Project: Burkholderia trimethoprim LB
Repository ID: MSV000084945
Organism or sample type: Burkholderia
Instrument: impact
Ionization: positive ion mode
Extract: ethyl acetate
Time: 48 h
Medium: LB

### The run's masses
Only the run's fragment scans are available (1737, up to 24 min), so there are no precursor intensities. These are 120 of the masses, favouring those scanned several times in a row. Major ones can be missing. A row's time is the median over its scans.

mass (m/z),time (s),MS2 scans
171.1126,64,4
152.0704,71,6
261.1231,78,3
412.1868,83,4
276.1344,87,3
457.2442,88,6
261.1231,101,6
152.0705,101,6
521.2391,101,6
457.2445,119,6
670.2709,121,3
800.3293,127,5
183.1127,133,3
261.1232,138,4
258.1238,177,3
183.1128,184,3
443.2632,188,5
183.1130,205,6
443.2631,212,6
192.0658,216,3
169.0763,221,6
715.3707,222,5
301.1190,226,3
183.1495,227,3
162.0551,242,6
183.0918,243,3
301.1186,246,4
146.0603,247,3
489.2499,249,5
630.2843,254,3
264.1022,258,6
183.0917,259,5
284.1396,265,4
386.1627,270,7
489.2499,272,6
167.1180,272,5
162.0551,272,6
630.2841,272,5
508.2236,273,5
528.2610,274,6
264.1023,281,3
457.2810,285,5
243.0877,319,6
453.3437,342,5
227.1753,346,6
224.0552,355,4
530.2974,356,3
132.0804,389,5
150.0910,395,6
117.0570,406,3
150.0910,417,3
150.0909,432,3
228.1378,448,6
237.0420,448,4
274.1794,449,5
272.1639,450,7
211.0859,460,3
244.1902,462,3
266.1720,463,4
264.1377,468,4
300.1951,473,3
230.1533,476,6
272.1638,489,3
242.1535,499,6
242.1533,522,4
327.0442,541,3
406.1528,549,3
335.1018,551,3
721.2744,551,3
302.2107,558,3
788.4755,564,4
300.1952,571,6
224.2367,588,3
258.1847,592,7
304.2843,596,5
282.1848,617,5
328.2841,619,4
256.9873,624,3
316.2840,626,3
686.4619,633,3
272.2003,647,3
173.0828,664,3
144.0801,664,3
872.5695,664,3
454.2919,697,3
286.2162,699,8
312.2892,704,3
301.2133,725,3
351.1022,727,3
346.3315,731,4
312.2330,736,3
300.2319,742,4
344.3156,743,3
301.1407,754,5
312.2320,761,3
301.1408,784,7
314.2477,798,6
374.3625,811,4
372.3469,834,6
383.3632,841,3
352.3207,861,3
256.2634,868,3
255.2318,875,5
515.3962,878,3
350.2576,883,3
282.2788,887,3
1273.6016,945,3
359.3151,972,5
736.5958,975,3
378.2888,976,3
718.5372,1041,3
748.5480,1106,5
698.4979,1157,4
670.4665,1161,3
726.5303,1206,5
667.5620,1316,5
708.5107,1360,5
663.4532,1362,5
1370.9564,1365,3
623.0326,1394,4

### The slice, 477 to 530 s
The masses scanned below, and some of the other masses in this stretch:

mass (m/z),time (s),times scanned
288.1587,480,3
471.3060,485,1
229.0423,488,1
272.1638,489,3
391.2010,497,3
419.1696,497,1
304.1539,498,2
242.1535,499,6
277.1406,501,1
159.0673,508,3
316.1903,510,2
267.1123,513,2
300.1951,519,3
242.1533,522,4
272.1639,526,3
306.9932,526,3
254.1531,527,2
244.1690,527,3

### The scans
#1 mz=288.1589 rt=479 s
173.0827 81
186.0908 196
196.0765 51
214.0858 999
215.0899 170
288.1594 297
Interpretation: Ion C17H22NO3+, likely [M+H]+ of C17H21NO3; structure open. (p = 0.94).
Fragment ions:
  288.1594 = C17H22NO3+ precursor
  214.0858 = C13H12NO2+ (loss of C4H10O)
  186.0908 = C12H12NO+ (loss of C5H10O2)

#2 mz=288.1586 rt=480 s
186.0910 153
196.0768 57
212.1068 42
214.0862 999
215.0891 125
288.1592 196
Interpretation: Ion C17H22NO3+, likely [M+H]+ of C17H21NO3; structure open. (p = 0.95).
Fragment ions:
  288.1592 = C17H22NO3+ precursor
  214.0862 = C13H12NO2+ (loss of C4H10O)
  212.1068 = C14H14NO+ (loss of C3H8O2)
  186.0910 = C12H12NO+ (loss of C5H10O2)

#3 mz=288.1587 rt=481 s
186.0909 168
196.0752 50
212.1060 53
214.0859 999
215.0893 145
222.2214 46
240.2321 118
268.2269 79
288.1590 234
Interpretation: Ion C17H22NO3+, likely [M+H]+ of C17H21NO3; structure open. (p = 0.94).
Fragment ions:
  288.1590 = C17H22NO3+ precursor
  214.0859 = C13H12NO2+ (loss of C4H10O)
  212.1060 = C14H14NO+ (loss of C3H8O2)
  186.0909 = C12H12NO+ (loss of C5H10O2)

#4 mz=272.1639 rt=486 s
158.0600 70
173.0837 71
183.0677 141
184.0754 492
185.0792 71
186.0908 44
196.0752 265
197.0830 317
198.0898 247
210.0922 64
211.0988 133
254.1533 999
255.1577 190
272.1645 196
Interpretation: Formula C17H21NO2 ([M+H]+), rings plus double bonds: 8. No structure assigned.
Fragment ions:
  272.1645 = C17H22NO2+ precursor
  254.1533 = C17H20NO+ (loss of H2O)
  211.0988 = C14H13NO+•
  210.0922 = C14H12NO+
  197.0830 = C13H11NO+•
  186.0908 = C12H12NO+ (loss of C5H10O)
  184.0754 = C12H10NO+ (loss of C5H12O)
  183.0677 = C12H9NO+•
  158.0600 = C10H8NO+ (loss of C7H14O)

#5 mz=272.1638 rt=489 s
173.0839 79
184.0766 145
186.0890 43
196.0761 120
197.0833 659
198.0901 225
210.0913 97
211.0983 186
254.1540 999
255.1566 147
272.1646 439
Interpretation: Ion C17H22NO2+, likely [M+H]+ of C17H21NO2; structure open. (p = 0.96). Likely class: Quinolines and derivatives.
Fragment ions:
  272.1646 = C17H22NO2+ precursor
  254.1540 = C17H20NO+ (loss of H2O)
  211.0983 = C14H13NO+•
  210.0913 = C14H12NO+
  197.0833 = C13H11NO+•

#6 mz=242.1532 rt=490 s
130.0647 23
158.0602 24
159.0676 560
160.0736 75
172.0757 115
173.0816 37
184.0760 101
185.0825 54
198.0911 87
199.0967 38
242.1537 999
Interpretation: The ion is C16H20NO+. (p = 1.00).
Fragment ions:
  242.1537 = C16H20NO+ precursor
  198.0911 = C13H12NO+ (loss of C3H8)
  184.0760 = C12H10NO+ (loss of C4H10)
  172.0757 = C11H10NO+ (loss of C5H10)
  159.0676 = C10H9NO+•
  158.0602 = C10H8NO+ (loss of C6H12)
  130.0647 = C9H8N+ (loss of C7H12O)

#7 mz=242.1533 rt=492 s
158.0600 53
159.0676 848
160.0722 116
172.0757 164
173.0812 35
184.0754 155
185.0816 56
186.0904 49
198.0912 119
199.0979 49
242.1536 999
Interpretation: The ion is C16H20NO+. (p = 1.00).
Fragment ions:
  242.1536 = C16H20NO+ precursor
  198.0912 = C13H12NO+ (loss of C3H8)
  186.0904 = C12H12NO+ (loss of C4H8)
  184.0754 = C12H10NO+ (loss of C4H10)
  172.0757 = C11H10NO+ (loss of C5H10)
  159.0676 = C10H9NO+•
  158.0600 = C10H8NO+ (loss of C6H12)

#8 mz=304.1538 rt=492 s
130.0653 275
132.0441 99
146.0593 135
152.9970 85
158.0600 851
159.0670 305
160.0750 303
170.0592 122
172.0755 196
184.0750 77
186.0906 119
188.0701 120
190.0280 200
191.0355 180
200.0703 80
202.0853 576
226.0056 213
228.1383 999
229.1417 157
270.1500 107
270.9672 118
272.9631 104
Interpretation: Ion C17H22NO4+, likely [M+H]+ of C17H21NO4; structure open. (p = 0.95).
Fragment ions:
  228.1383 = C15H18NO+ (loss of C2H4O3)
  202.0853 = C12H12NO2+ (loss of C5H10O2)
  200.0703 = C12H10NO2+ (loss of C5H12O2)
  188.0701 = C11H10NO2+ (loss of C6H12O2)
  186.0906 = C12H12NO+ (loss of C5H10O3)
  184.0750 = C12H10NO+ (loss of C5H12O3)
  172.0755 = C11H10NO+ (loss of C6H12O3)
  170.0592 = C11H8NO+ (loss of C6H14O3)
  160.0750 = C10H10NO+ (loss of C7H12O3)
  159.0670 = C10H9NO+•
  158.0600 = C10H8NO+ (loss of C7H14O3)
  146.0593 = C9H8NO+ (loss of C8H14O3)
  132.0441 = C8H6NO+ (loss of C9H16O3)
  130.0653 = C9H8N+ (loss of C8H14O4)

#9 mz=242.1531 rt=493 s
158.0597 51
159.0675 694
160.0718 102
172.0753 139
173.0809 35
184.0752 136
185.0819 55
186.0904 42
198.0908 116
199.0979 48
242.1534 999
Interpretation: The ion is C16H20NO+. (p = 1.00).
Fragment ions:
  242.1534 = C16H20NO+ precursor
  198.0908 = C13H12NO+ (loss of C3H8)
  186.0904 = C12H12NO+ (loss of C4H8)
  184.0752 = C12H10NO+ (loss of C4H10)
  172.0753 = C11H10NO+ (loss of C5H10)
  159.0675 = C10H9NO+•
  158.0597 = C10H8NO+ (loss of C6H12)

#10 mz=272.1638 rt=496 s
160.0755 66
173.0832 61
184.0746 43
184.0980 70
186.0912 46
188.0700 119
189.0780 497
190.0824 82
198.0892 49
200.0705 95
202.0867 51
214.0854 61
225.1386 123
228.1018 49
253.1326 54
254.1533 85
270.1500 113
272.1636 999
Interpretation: Ion C17H22NO2+, likely [M+H]+ of C17H21NO2; structure open. (p = 0.92). Likely class: Quinolines and derivatives.
Fragment ions:
  272.1636 = C17H22NO2+ precursor
  254.1533 = C17H20NO+ (loss of H2O)
  228.1018 = C14H14NO2+ (loss of C3H8)
  214.0854 = C13H12NO2+ (loss of C4H10)
  202.0867 = C12H12NO2+ (loss of C5H10)
  200.0705 = C12H10NO2+ (loss of C5H12)
  189.0780 = C11H11NO2+•
  188.0700 = C11H10NO2+ (loss of C6H12)
  186.0912 = C12H12NO+ (loss of C5H10O)
  184.0746 = C12H10NO+ (loss of C5H12O)
  173.0832 = C11H11NO+•
  160.0755 = C10H10NO+ (loss of C7H12O)

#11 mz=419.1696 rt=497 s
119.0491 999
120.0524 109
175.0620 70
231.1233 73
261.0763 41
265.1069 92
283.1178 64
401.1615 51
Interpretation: Ion C22H27O8+, likely [M+H]+ of C22H26O8; structure open. (p = 0.90).
Fragment ions:
  283.1178 = C14H19O6+ (loss of C8H8O2)
  265.1069 = C14H17O5+ (loss of C8H10O3)
  261.0763 = C14H13O5+ (loss of C8H14O3)
  231.1233 = C11H19O5+ (loss of C11H8O3)
  119.0491 = C8H7O+

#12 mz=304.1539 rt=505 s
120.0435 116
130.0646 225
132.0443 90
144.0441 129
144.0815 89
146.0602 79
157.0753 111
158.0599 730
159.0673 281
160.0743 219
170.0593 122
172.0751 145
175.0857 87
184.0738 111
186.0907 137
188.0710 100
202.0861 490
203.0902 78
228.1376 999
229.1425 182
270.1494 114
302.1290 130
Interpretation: Ion C17H22NO4+, likely [M+H]+ of C17H21NO4; structure open. (p = 0.93).
Fragment ions:
  228.1376 = C15H18NO+ (loss of C2H4O3)
  202.0861 = C12H12NO2+ (loss of C5H10O2)
  188.0710 = C11H10NO2+ (loss of C6H12O2)
  186.0907 = C12H12NO+ (loss of C5H10O3)
  172.0751 = C11H10NO+ (loss of C6H12O3)
  170.0593 = C11H8NO+ (loss of C6H14O3)
  159.0673 = C10H9NO+•
  158.0599 = C10H8NO+ (loss of C7H14O3)
  146.0602 = C9H8NO+ (loss of C8H14O3)
  144.0815 = C10H10N+ (loss of C7H12O4)
  144.0441 = C9H6NO+ (loss of C8H16O3)
  132.0443 = C8H6NO+ (loss of C9H16O3)
  130.0646 = C9H8N+ (loss of C8H14O4)
  120.0435 = C7H6NO+ (loss of C10H16O3)

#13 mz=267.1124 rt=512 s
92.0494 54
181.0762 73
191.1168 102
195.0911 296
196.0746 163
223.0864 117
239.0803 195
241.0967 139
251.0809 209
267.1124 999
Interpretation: Ion C16H15N2O2+, likely [M+H]+ of C16H14N2O2; structure open. (p = 0.82).
Fragment ions:
  267.1124 = C16H15N2O2+ precursor
  251.0809 = C15H11N2O2+ (loss of CH4)
  241.0967 = C14H13N2O2+ (loss of C2H2)
  239.0803 = C14H11N2O2+ (loss of C2H4)
  223.0864 = C14H11N2O+ (loss of C2H4O)
  195.0911 = C13H11N2+ (loss of C3H4O2)
  181.0762 = C12H9N2+ (loss of C4H6O2)
  92.0494 = C6H6N+ (loss of C10H9NO2)

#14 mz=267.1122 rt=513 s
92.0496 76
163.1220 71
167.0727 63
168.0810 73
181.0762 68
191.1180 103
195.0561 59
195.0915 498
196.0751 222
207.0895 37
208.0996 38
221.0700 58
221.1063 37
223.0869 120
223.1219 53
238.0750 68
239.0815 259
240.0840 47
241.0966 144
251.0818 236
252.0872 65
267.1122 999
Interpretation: The ion is C16H15N2O2+. (p = 0.99).
Fragment ions:
  267.1122 = C16H15N2O2+ precursor
  251.0818 = C15H11N2O2+ (loss of CH4)
  241.0966 = C14H13N2O2+ (loss of C2H2)
  239.0815 = C14H11N2O2+ (loss of C2H4)
  223.1219 = C15H15N2+ (loss of CO2)
  223.0869 = C14H11N2O+ (loss of C2H4O)
  221.1063 = C15H13N2+ (loss of CH2O2)
  221.0700 = C14H9N2O+ (loss of C2H6O)
  196.0751 = C13H10NO+ (loss of C3H5NO)
  195.0915 = C13H11N2+ (loss of C3H4O2)
  195.0561 = C12H7N2O+ (loss of C4H8O)
  181.0762 = C12H9N2+ (loss of C4H6O2)
  168.0810 = C12H10N+ (loss of C4H5NO2)
  167.0727 = C12H9N+•
  92.0496 = C6H6N+ (loss of C10H9NO2)

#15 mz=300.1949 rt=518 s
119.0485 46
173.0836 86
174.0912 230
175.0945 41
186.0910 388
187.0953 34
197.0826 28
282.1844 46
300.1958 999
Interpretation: Ion C19H26NO2+, likely [M+H]+ of C19H25NO2; structure open. (p = 0.96).
Fragment ions:
  300.1958 = C19H26NO2+ precursor
  282.1844 = C19H24NO+ (loss of H2O)
  186.0910 = C12H12NO+ (loss of C7H14O)
  174.0912 = C11H12NO+ (loss of C8H14O)
  173.0836 = C11H11NO+•
  119.0485 = C8H7O+ (loss of C11H19NO)
Chance of each structure for C19H25NO2 [M+H]+:
  1-hydroxy-3-methyl-2-[(E)-non-2-enyl]quinolin-4-one, CCCCCCC=CCc1c(C)c(=O)c2ccccc2n1O (16%)
  1-methyl-2-(8-oxononyl)quinolin-4-one, CC(=O)CCCCCCCc1cc(=O)c2ccccc2n1C (3%)
  CCCCCCC1OC1Cc1[nH]c2ccccc2c(=O)c1C (in silico) (3%)
  not listed (78%)

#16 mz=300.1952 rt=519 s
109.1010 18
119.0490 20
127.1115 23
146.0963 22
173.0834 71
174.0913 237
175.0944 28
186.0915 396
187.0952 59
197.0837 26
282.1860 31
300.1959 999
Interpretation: Ion C19H26NO2+, likely [M+H]+ of C19H25NO2; structure open. (p = 0.97).
Fragment ions:
  300.1959 = C19H26NO2+ precursor
  282.1860 = C19H24NO+ (loss of H2O)
  186.0915 = C12H12NO+ (loss of C7H14O)
  174.0913 = C11H12NO+ (loss of C8H14O)
  173.0834 = C11H11NO+•
  146.0963 = C10H12N+ (loss of C9H14O2)
  127.1115 = C8H15O+ (loss of C11H11NO)
  119.0490 = C8H7O+ (loss of C11H19NO)
  109.1010 = C8H13+ (loss of C11H13NO2)
Chance of each structure for C19H25NO2 [M+H]+:
  1-hydroxy-3-methyl-2-[(E)-non-2-enyl]quinolin-4-one, CCCCCCC=CCc1c(C)c(=O)c2ccccc2n1O (16%)
  1-methyl-2-(8-oxononyl)quinolin-4-one, CC(=O)CCCCCCCc1cc(=O)c2ccccc2n1C (3%)
  CCCCCCC1OC1Cc1[nH]c2ccccc2c(=O)c1C (in silico) (3%)
  not listed (78%)

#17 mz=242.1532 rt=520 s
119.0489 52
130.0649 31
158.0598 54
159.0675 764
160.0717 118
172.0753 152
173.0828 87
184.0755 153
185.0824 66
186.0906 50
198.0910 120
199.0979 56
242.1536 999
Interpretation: The ion is C16H20NO+. (p = 1.00).
Fragment ions:
  242.1536 = C16H20NO+ precursor
  198.0910 = C13H12NO+ (loss of C3H8)
  186.0906 = C12H12NO+ (loss of C4H8)
  184.0755 = C12H10NO+ (loss of C4H10)
  173.0828 = C11H11NO+•
  172.0753 = C11H10NO+ (loss of C5H10)
  159.0675 = C10H9NO+•
  158.0598 = C10H8NO+ (loss of C6H12)
  130.0649 = C9H8N+ (loss of C7H12O)
  119.0489 = C8H7O+ (loss of C8H13N)

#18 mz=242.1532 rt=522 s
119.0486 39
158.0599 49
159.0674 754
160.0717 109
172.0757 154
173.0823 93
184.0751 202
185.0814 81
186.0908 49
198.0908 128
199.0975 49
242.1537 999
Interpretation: The ion is C16H20NO+. (p = 1.00).
Fragment ions:
  242.1537 = C16H20NO+ precursor
  198.0908 = C13H12NO+ (loss of C3H8)
  186.0908 = C12H12NO+ (loss of C4H8)
  184.0751 = C12H10NO+ (loss of C4H10)
  172.0757 = C11H10NO+ (loss of C5H10)
  159.0674 = C10H9NO+•
  158.0599 = C10H8NO+ (loss of C6H12)
  119.0486 = C8H7O+ (loss of C8H13N)

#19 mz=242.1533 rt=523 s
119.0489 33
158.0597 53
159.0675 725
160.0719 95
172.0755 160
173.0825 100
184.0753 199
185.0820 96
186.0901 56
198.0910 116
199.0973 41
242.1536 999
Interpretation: The ion is C16H20NO+. (p = 1.00). Likely class: Quinolines and derivatives.
Fragment ions:
  242.1536 = C16H20NO+ precursor
  198.0910 = C13H12NO+ (loss of C3H8)
  184.0753 = C12H10NO+ (loss of C4H10)
  173.0825 = C11H11NO+•
  172.0755 = C11H10NO+ (loss of C5H10)
  159.0675 = C10H9NO+•
  158.0597 = C10H8NO+ (loss of C6H12)
  119.0489 = C8H7O+ (loss of C8H13N)

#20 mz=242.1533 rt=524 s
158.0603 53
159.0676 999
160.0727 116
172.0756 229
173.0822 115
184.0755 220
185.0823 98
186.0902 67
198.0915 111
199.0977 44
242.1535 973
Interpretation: The ion is C16H20NO+. (p = 1.00).
Fragment ions:
  242.1535 = C16H20NO+ precursor
  198.0915 = C13H12NO+ (loss of C3H8)
  184.0755 = C12H10NO+ (loss of C4H10)
  172.0756 = C11H10NO+ (loss of C5H10)
  159.0676 = C10H9NO+•
  158.0603 = C10H8NO+ (loss of C6H12)

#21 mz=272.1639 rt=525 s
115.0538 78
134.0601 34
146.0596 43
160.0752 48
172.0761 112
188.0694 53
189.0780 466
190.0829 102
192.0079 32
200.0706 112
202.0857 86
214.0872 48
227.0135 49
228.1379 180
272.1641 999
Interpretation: Ion C17H22NO2+, likely [M+H]+ of C17H21NO2; structure open. (p = 0.96). Likely class: Quinolines and derivatives.
Fragment ions:
  272.1641 = C17H22NO2+ precursor
  228.1379 = C15H18NO+ (loss of C2H4O)
  214.0872 = C13H12NO2+ (loss of C4H10)
  202.0857 = C12H12NO2+ (loss of C5H10)
  200.0706 = C12H10NO2+ (loss of C5H12)
  189.0780 = C11H11NO2+•
  172.0761 = C11H10NO+ (loss of C6H12O)
  160.0752 = C10H10NO+ (loss of C7H12O)
  146.0596 = C9H8NO+ (loss of C8H14O)
  134.0601 = C8H8NO+ (loss of C9H14O)
  115.0538 = C9H7+ (loss of C8H15NO2)

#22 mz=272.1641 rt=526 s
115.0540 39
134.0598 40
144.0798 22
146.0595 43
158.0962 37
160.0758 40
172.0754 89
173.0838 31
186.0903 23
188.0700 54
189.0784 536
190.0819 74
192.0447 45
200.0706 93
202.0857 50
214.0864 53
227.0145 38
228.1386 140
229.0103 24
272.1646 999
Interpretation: Ion C17H22NO2+, likely [M+H]+ of C17H21NO2; structure open. (p = 0.96).
Fragment ions:
  272.1646 = C17H22NO2+ precursor
  228.1386 = C15H18NO+ (loss of C2H4O)
  214.0864 = C13H12NO2+ (loss of C4H10)
  202.0857 = C12H12NO2+ (loss of C5H10)
  200.0706 = C12H10NO2+ (loss of C5H12)
  189.0784 = C11H11NO2+•
  188.0700 = C11H10NO2+ (loss of C6H12)
  186.0903 = C12H12NO+ (loss of C5H10O)
  172.0754 = C11H10NO+ (loss of C6H12O)
  160.0758 = C10H10NO+ (loss of C7H12O)
  158.0962 = C11H12N+ (loss of C6H10O2)
  146.0595 = C9H8NO+ (loss of C8H14O)
  144.0798 = C10H10N+ (loss of C7H12O2)
  134.0598 = C8H8NO+ (loss of C9H14O)
  115.0540 = C9H7+ (loss of C8H15NO2)

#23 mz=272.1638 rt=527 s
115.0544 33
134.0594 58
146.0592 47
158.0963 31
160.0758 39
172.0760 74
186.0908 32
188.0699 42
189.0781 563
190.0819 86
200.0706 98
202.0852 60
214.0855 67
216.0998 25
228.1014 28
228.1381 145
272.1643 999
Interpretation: Ion C17H22NO2+, likely [M+H]+ of C17H21NO2; structure open. (p = 0.96).
Fragment ions:
  272.1643 = C17H22NO2+ precursor
  228.1381 = C15H18NO+ (loss of C2H4O)
  228.1014 = C14H14NO2+ (loss of C3H8)
  214.0855 = C13H12NO2+ (loss of C4H10)
  202.0852 = C12H12NO2+ (loss of C5H10)
  200.0706 = C12H10NO2+ (loss of C5H12)
  189.0781 = C11H11NO2+•
  188.0699 = C11H10NO2+ (loss of C6H12)
  186.0908 = C12H12NO+ (loss of C5H10O)
  172.0760 = C11H10NO+ (loss of C6H12O)
  160.0758 = C10H10NO+ (loss of C7H12O)
  158.0963 = C11H12N+ (loss of C6H10O2)
  146.0592 = C9H8NO+ (loss of C8H14O)
  134.0594 = C8H8NO+ (loss of C9H14O)
  115.0544 = C9H7+ (loss of C8H15NO2)

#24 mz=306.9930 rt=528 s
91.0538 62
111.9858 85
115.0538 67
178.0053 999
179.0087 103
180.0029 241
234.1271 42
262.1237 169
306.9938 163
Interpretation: Ion C13H8ClN2O3S+, likely [M+H]+ of C13H7ClN2O3S; structure open. (p = 0.98).
Fragment ions:
  306.9938 = C13H8ClN2O3S+ precursor
  178.0053 = C9H5ClNO+ (loss of C4H3NO2S)
  115.0538 = C9H7+ (loss of C4HClN2O3S)
  111.9858 = C4H2NOS+ (loss of C9H6ClNO2)
Chance of each structure for C13H7ClN2O3S [M+H]+:
  O=C(O)c1csc(C(=O)c2c[nH]c3ccc(Cl)cc23)n1 (35%)
  O=C(O)c1csc(C(=O)c2c[nH]c3cccc(Cl)c23)n1 (in silico) (6%)
  O=C(O)c1csc(C(=O)c2c[nH]c3c(Cl)cccc23)n1 (in silico) (4%)
  not listed (55%)

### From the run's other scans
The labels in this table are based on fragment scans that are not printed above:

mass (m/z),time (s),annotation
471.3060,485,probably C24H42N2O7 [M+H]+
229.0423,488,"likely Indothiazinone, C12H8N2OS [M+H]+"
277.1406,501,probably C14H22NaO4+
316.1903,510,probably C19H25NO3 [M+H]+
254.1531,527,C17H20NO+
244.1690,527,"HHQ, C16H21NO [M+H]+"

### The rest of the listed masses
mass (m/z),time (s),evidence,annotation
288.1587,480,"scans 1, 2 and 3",probably C17H21NO3 [M+H]+
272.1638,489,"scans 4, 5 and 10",probably C17H21NO2 [M+H]+
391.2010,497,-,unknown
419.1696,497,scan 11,probably C22H26O8 [M+H]+
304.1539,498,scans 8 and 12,probably C17H21NO4 [M+H]+
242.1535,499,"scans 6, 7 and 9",C16H20NO+
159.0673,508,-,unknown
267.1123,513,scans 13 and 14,probably C16H14N2O2 [M+H]+
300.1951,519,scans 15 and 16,probably C19H25NO2 [M+H]+
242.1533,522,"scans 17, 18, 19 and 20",C16H20NO+
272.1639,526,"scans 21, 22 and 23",probably C17H21NO2 [M+H]+
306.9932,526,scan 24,probably C13H7ClN2O3S [M+H]+